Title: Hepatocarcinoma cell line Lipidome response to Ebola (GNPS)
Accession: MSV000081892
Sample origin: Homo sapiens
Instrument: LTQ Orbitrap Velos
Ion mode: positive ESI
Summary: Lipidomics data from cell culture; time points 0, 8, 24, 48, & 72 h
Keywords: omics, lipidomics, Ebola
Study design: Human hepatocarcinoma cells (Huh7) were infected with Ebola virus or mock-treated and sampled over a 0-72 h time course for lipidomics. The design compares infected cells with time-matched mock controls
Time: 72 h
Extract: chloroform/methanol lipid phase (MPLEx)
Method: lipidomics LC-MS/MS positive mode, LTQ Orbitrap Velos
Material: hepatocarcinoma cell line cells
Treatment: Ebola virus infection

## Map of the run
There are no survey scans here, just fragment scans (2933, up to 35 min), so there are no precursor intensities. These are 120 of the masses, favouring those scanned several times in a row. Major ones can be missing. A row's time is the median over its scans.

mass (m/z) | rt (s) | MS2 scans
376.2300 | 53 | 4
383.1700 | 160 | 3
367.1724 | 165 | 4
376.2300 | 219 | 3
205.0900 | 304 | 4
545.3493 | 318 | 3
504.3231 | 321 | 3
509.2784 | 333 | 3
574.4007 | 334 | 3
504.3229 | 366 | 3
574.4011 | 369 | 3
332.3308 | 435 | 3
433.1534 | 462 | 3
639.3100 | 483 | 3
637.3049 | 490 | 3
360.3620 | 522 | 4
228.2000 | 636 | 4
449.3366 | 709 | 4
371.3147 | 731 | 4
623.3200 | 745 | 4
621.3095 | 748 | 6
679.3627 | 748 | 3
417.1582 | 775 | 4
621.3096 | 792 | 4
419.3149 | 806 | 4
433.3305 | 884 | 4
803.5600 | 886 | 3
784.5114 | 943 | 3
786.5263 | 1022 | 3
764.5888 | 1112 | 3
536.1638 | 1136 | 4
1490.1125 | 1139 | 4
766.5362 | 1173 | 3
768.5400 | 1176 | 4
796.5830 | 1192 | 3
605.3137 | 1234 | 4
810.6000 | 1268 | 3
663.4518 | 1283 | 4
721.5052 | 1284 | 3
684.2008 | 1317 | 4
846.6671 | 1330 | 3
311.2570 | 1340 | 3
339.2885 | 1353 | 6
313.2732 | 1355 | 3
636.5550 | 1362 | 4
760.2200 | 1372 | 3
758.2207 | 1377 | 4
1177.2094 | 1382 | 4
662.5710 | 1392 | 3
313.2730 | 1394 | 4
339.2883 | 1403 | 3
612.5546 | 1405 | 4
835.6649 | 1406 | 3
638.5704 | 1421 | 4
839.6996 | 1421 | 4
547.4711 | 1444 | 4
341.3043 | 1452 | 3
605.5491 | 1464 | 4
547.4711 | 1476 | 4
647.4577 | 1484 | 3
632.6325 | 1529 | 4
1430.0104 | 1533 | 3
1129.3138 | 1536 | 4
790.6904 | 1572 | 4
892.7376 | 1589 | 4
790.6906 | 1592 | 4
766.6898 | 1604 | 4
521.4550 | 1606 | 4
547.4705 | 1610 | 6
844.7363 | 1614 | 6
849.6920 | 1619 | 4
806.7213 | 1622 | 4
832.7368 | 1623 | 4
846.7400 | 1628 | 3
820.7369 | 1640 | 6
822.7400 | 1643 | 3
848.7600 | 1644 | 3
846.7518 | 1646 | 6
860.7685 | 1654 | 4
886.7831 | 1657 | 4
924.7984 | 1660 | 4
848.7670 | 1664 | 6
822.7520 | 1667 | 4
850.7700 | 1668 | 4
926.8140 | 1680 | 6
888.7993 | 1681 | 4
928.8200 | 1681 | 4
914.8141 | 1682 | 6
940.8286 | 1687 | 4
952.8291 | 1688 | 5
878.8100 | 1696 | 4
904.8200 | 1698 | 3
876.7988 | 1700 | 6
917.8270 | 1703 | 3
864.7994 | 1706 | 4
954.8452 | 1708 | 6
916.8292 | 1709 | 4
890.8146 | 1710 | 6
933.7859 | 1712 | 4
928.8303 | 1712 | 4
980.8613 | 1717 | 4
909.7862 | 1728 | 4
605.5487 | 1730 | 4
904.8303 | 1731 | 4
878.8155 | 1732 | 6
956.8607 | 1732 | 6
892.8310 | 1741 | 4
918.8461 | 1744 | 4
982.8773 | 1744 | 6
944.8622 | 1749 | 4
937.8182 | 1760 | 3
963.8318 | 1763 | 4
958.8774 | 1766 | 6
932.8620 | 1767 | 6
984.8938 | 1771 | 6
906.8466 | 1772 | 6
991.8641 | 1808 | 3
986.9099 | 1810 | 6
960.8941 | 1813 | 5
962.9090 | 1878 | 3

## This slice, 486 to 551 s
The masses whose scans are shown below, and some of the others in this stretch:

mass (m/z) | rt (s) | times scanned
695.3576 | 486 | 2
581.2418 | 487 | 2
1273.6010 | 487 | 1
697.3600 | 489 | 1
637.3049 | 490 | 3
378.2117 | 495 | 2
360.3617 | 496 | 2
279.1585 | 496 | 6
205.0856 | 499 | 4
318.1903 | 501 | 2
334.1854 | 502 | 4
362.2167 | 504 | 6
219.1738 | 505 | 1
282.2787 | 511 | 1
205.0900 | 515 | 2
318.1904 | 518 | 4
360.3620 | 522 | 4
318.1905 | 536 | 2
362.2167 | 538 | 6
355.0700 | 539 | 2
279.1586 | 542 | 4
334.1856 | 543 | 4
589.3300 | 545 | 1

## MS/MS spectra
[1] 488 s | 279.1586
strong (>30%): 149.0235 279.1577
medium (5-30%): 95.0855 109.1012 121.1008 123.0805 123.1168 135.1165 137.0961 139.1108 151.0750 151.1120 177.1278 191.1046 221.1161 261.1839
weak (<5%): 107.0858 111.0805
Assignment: Ion C16H23O4+, likely [M+H]+ of C16H22O4; structure open. Likely class: Benzene and substituted derivatives.
Ranked candidates for C16H22O4 [M+H]+:
Dibutyl phthalate, CCCCOC(=O)c1ccccc1C(=O)OCCCC 0.20
Diisobutyl phthalate, CC(C)COC(=O)c1ccccc1C(=O)OCC(C)C 0.04
other 0.76
Peaks:
95.0855 = C7H11+
107.0858 = C8H11+
109.1012 = C8H13+
111.0805 = C7H11O+
121.1008 = C9H13+
123.0805 = C8H11O+
123.1168 = C9H15+
135.1165 = C10H15+
137.0961 = C9H13O+
139.1108 = C9H15O+
149.0235 = C8H5O3+
151.0750 = C9H11O2+
151.1120 = C10H15O+
177.1278 = C12H17O+
279.1577 = precursor

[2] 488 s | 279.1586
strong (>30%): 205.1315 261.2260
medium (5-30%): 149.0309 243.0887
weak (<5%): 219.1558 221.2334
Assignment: Ion formula C16H23O4+; adduct and structure open. This scan alone may not settle the call. Much of the strong signal is not assigned to this ion.

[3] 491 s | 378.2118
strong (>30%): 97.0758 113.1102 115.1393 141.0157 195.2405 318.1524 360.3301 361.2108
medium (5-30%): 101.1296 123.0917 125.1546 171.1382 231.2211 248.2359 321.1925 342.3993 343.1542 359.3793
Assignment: By mass alone: 171.1382 C10H19O2+, 123.0917 C7H11N2+, 97.0758 C5H9N2+.

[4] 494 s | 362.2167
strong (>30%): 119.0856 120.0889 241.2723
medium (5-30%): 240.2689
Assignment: Ion formula C17H32NO7+; adduct and structure open. This scan alone may not settle the call.

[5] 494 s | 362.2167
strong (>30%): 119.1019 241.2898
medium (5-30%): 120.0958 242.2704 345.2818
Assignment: Ion formula C17H32NO7+; adduct and structure open. This scan alone may not settle the call. Much of the strong signal is not assigned to this ion.

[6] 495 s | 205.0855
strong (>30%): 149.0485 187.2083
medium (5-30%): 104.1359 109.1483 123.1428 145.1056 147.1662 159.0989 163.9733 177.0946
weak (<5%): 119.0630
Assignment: Ion formula probably C12H13O3+. This scan alone may not settle the call. Much of the strong signal is not assigned to this ion.

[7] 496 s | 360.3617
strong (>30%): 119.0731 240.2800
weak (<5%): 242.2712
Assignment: Ion formula probably C25H46N+.

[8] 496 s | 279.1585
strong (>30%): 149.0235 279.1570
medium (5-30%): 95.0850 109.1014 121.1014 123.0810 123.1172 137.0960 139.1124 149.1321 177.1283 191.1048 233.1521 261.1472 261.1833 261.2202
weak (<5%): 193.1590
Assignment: Ion C16H23O4+, likely [M+H]+ of C16H22O4; structure open.
Peaks:
95.0850 = C7H11+
109.1014 = C8H13+
121.1014 = C9H13+
123.0810 = C8H11O+
123.1172 = C9H15+
137.0960 = C9H13O+
139.1124 = C9H15O+
149.0235 = C8H5O3+
149.1321 = C11H17+
177.1283 = C12H17O+
193.1590 = C13H21O+ (C3H2O3 lost)
279.1570 = precursor

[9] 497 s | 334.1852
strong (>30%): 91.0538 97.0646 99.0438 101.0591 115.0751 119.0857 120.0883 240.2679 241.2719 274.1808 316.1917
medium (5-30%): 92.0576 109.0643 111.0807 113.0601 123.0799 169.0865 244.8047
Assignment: By mass alone: 169.0865 C9H13O3+, 119.0857 C9H11+, 115.0751 C6H11O2+, 113.0601 C6H9O2+, 111.0807 C7H11O+, 99.0438 C5H7O2+, 97.0646 C6H9O+, 91.0538 C7H7+. Possible markers: 91.0538 (benzyl or tropylium).

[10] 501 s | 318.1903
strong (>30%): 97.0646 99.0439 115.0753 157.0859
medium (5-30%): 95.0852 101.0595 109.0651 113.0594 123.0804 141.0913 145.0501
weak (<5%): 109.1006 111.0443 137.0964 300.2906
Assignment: Ion C15H28NO6+, likely [M+NH4]+ of C15H24O6; structure open.
Ranked candidates for C15H24O6 [M+NH4]+:
CC=COC1C(C2COC(C)(C)O2)OC2OC(C)(C)OC21 0.11
other 0.89
Peaks:
95.0852 = C7H11+
97.0646 = C6H9O+
99.0439 = C5H7O2+
101.0595 = C5H9O2+
109.0651 = C7H9O+
109.1006 = C8H13+
111.0443 = C6H7O2+
113.0594 = C6H9O2+
115.0753 = C6H11O2+
123.0804 = C8H11O+
137.0964 = C9H13O+
141.0913 = C8H13O2+
145.0501 = C6H9O4+
157.0859 = C8H13O3+

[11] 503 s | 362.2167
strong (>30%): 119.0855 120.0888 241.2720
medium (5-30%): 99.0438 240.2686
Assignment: Ion formula probably C17H32NO7+. The call may need more than this one scan.

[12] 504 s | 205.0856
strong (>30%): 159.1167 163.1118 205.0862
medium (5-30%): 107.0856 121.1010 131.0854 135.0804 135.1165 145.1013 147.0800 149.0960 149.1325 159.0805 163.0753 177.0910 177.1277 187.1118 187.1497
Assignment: Ion formula probably C12H13O3+. This scan alone may not settle the call.

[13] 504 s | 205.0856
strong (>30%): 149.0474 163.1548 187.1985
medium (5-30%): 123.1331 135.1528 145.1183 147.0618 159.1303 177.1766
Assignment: Ion formula probably C12H13O3+. This scan alone may not settle the call. Much of the strong signal is not assigned to this ion.

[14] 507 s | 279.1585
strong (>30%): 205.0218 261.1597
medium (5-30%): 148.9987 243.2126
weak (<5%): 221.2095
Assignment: Ion formula C16H23O4+; adduct and structure open. This scan alone may not settle the call. Much of the strong signal is not assigned to this ion.

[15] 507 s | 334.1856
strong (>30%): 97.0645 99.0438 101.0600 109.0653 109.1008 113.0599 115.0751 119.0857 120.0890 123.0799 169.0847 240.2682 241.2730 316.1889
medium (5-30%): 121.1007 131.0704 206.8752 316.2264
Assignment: Ion formula probably C15H28NO7+. The call may need more than this one scan.
Peaks:
97.0645 = C6H9O+
99.0438 = C5H7O2+
101.0600 = C5H9O2+
109.0653 = C7H9O+
109.1008 = C8H13+
113.0599 = C6H9O2+
115.0751 = C6H11O2+
119.0857 = C9H11+
121.1007 = C9H13+
123.0799 = C8H11O+
131.0704 = C6H11O3+

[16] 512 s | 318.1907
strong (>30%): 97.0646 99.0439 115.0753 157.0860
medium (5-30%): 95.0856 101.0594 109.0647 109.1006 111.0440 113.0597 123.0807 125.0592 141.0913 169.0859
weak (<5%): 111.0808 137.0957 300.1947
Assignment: Ion C15H28NO6+, likely [M+NH4]+ of C15H24O6; structure open.
Ranked candidates for C15H24O6 [M+NH4]+:
CC=COC1C(C2COC(C)(C)O2)OC2OC(C)(C)OC21 0.11
other 0.89
Peaks:
95.0856 = C7H11+
97.0646 = C6H9O+
99.0439 = C5H7O2+
101.0594 = C5H9O2+
109.0647 = C7H9O+
109.1006 = C8H13+
111.0440 = C6H7O2+
111.0808 = C7H11O+
113.0597 = C6H9O2+
115.0753 = C6H11O2+
123.0807 = C8H11O+
125.0592 = C7H9O2+
137.0957 = C9H13O+
141.0913 = C8H13O2+
157.0860 = C8H13O3+
169.0859 = C9H13O3+

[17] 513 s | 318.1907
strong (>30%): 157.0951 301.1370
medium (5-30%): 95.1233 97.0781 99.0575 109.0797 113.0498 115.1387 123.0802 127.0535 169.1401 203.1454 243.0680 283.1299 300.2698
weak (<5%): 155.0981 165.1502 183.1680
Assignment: Ion formula C15H28NO6+; adduct and structure open. This scan alone may not settle the call. Much of the strong signal is not assigned to this ion.

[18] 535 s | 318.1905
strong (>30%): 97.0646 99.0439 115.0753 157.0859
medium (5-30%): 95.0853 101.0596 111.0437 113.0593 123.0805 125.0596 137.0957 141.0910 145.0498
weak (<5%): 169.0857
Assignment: Ion C15H28NO6+, likely [M+NH4]+ of C15H24O6; structure open.
Ranked candidates for C15H24O6 [M+NH4]+:
CC=COC1C(C2COC(C)(C)O2)OC2OC(C)(C)OC21 0.11
other 0.89
Peaks:
95.0853 = C7H11+
97.0646 = C6H9O+
99.0439 = C5H7O2+
101.0596 = C5H9O2+
111.0437 = C6H7O2+
113.0593 = C6H9O2+
115.0753 = C6H11O2+
123.0805 = C8H11O+
125.0596 = C7H9O2+
137.0957 = C9H13O+
141.0910 = C8H13O2+
145.0498 = C6H9O4+
157.0859 = C8H13O3+
169.0857 = C9H13O3+

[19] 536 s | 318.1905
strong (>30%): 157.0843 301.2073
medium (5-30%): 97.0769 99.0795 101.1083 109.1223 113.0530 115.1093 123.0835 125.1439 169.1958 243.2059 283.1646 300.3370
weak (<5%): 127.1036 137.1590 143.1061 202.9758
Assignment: Ion formula C15H28NO6+; adduct and structure open. This scan alone may not settle the call. Much of the strong signal is not assigned to this ion.

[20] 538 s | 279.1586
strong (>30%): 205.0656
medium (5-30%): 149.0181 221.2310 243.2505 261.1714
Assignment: Ion formula C16H23O4+; adduct and structure open. This scan alone may not settle the call. Much of the strong signal is not assigned to this ion.

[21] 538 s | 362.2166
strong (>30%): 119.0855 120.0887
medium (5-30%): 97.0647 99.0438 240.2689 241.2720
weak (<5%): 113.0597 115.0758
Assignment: Ion formula probably C17H32NO7+. The call may need more than this one scan.

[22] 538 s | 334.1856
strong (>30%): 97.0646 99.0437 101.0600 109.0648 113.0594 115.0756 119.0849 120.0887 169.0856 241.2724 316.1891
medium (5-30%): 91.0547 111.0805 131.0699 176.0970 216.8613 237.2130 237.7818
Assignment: Ion C15H28NO7+, likely [M+NH4]+ of C15H24O7; structure open. This scan alone may not settle the call.
Peaks:
91.0547 = C7H7+
97.0646 = C6H9O+
99.0437 = C5H7O2+
101.0600 = C5H9O2+
109.0648 = C7H9O+
111.0805 = C7H11O+
113.0594 = C6H9O2+
115.0756 = C6H11O2+
119.0849 = C9H11+
131.0699 = C6H11O3+
169.0856 = C9H13O3+

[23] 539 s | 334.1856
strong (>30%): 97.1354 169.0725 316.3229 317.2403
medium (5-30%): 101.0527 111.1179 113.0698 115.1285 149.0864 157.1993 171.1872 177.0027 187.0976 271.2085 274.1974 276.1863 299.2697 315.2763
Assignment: Ion formula probably C15H28NO7+. This scan alone may not settle the call. Much of the strong signal is not assigned to this ion.

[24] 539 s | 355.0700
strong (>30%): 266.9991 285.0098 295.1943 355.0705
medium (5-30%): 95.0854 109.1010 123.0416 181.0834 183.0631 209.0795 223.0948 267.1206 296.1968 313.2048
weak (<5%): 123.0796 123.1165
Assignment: Reads as siloxane background ion.

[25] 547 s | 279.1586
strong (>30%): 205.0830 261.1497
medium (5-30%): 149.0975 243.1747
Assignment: Ion formula probably C16H23O4+. Much of the strong signal is not assigned to this ion.

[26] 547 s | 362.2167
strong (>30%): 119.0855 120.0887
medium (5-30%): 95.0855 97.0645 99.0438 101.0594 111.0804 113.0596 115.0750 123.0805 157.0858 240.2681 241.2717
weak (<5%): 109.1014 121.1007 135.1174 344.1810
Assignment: Ion formula probably C17H32NO7+. The call may need more than this one scan.
Peaks:
95.0855 = C7H11+
97.0645 = C6H9O+
99.0438 = C5H7O2+
101.0594 = C5H9O2+
109.1014 = C8H13+
111.0804 = C7H11O+
113.0596 = C6H9O2+
115.0750 = C6H11O2+
119.0855 = C9H11+
121.1007 = C9H13+
123.0805 = C8H11O+
135.1174 = C10H15+
157.0858 = C8H13O3+

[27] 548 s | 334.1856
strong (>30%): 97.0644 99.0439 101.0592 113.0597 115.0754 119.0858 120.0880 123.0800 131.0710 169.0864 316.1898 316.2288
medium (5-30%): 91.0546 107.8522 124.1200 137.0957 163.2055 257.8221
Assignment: Ion C15H28NO7+, likely [M+NH4]+ of C15H24O7; structure open. This scan alone may not settle the call.
Peaks:
91.0546 = C7H7+
97.0644 = C6H9O+
99.0439 = C5H7O2+
101.0592 = C5H9O2+
113.0597 = C6H9O2+
115.0754 = C6H11O2+
119.0858 = C9H11+
123.0800 = C8H11O+
131.0710 = C6H11O3+
137.0957 = C9H13O+
169.0864 = C9H13O3+

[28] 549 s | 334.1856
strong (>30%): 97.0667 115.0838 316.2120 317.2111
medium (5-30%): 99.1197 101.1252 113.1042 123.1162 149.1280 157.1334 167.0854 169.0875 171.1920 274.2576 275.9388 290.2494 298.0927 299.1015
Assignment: Ion formula C15H28NO7+; adduct and structure open. This scan alone may not settle the call. Much of the strong signal is not assigned to this ion.

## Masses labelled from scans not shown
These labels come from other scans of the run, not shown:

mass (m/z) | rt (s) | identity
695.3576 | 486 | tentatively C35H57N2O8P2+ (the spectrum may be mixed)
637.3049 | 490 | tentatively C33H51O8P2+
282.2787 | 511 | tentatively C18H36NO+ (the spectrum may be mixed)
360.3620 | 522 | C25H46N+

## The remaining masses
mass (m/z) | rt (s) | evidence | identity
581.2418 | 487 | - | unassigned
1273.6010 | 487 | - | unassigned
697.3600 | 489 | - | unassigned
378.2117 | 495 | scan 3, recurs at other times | unassigned (perhaps background, or a peak's tail)
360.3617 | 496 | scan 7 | tentatively C25H46N+
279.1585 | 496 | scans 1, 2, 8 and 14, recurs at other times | probably C16H22O4 [M+H]+ (perhaps background, or a peak's tail)
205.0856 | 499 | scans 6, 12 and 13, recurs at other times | tentatively C12H13O3+ (the spectrum may be mixed) (perhaps background, or a peak's tail)
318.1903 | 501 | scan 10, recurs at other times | probably C15H24O6 [M+NH4]+ (perhaps background, or a peak's tail)
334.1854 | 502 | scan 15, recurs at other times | tentatively C15H28NO7+ (perhaps background, or a peak's tail)
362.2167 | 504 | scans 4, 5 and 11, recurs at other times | probably C17H32NO7+ (perhaps background, or a peak's tail)
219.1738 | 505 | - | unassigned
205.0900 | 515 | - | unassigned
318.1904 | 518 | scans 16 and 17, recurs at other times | probably C15H24O6 [M+NH4]+ (perhaps background, or a peak's tail)
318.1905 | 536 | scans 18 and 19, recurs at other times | probably C15H24O6 [M+NH4]+ (perhaps background, or a peak's tail)
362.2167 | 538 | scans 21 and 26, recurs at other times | tentatively C17H32NO7+ (perhaps background, or a peak's tail)
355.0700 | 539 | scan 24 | probably a siloxane background ion
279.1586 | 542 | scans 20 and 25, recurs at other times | probably C16H23O4+ (the spectrum may be mixed) (perhaps background, or a peak's tail)
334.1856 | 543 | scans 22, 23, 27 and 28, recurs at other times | probably C15H24O7 [M+NH4]+ (perhaps background, or a peak's tail)
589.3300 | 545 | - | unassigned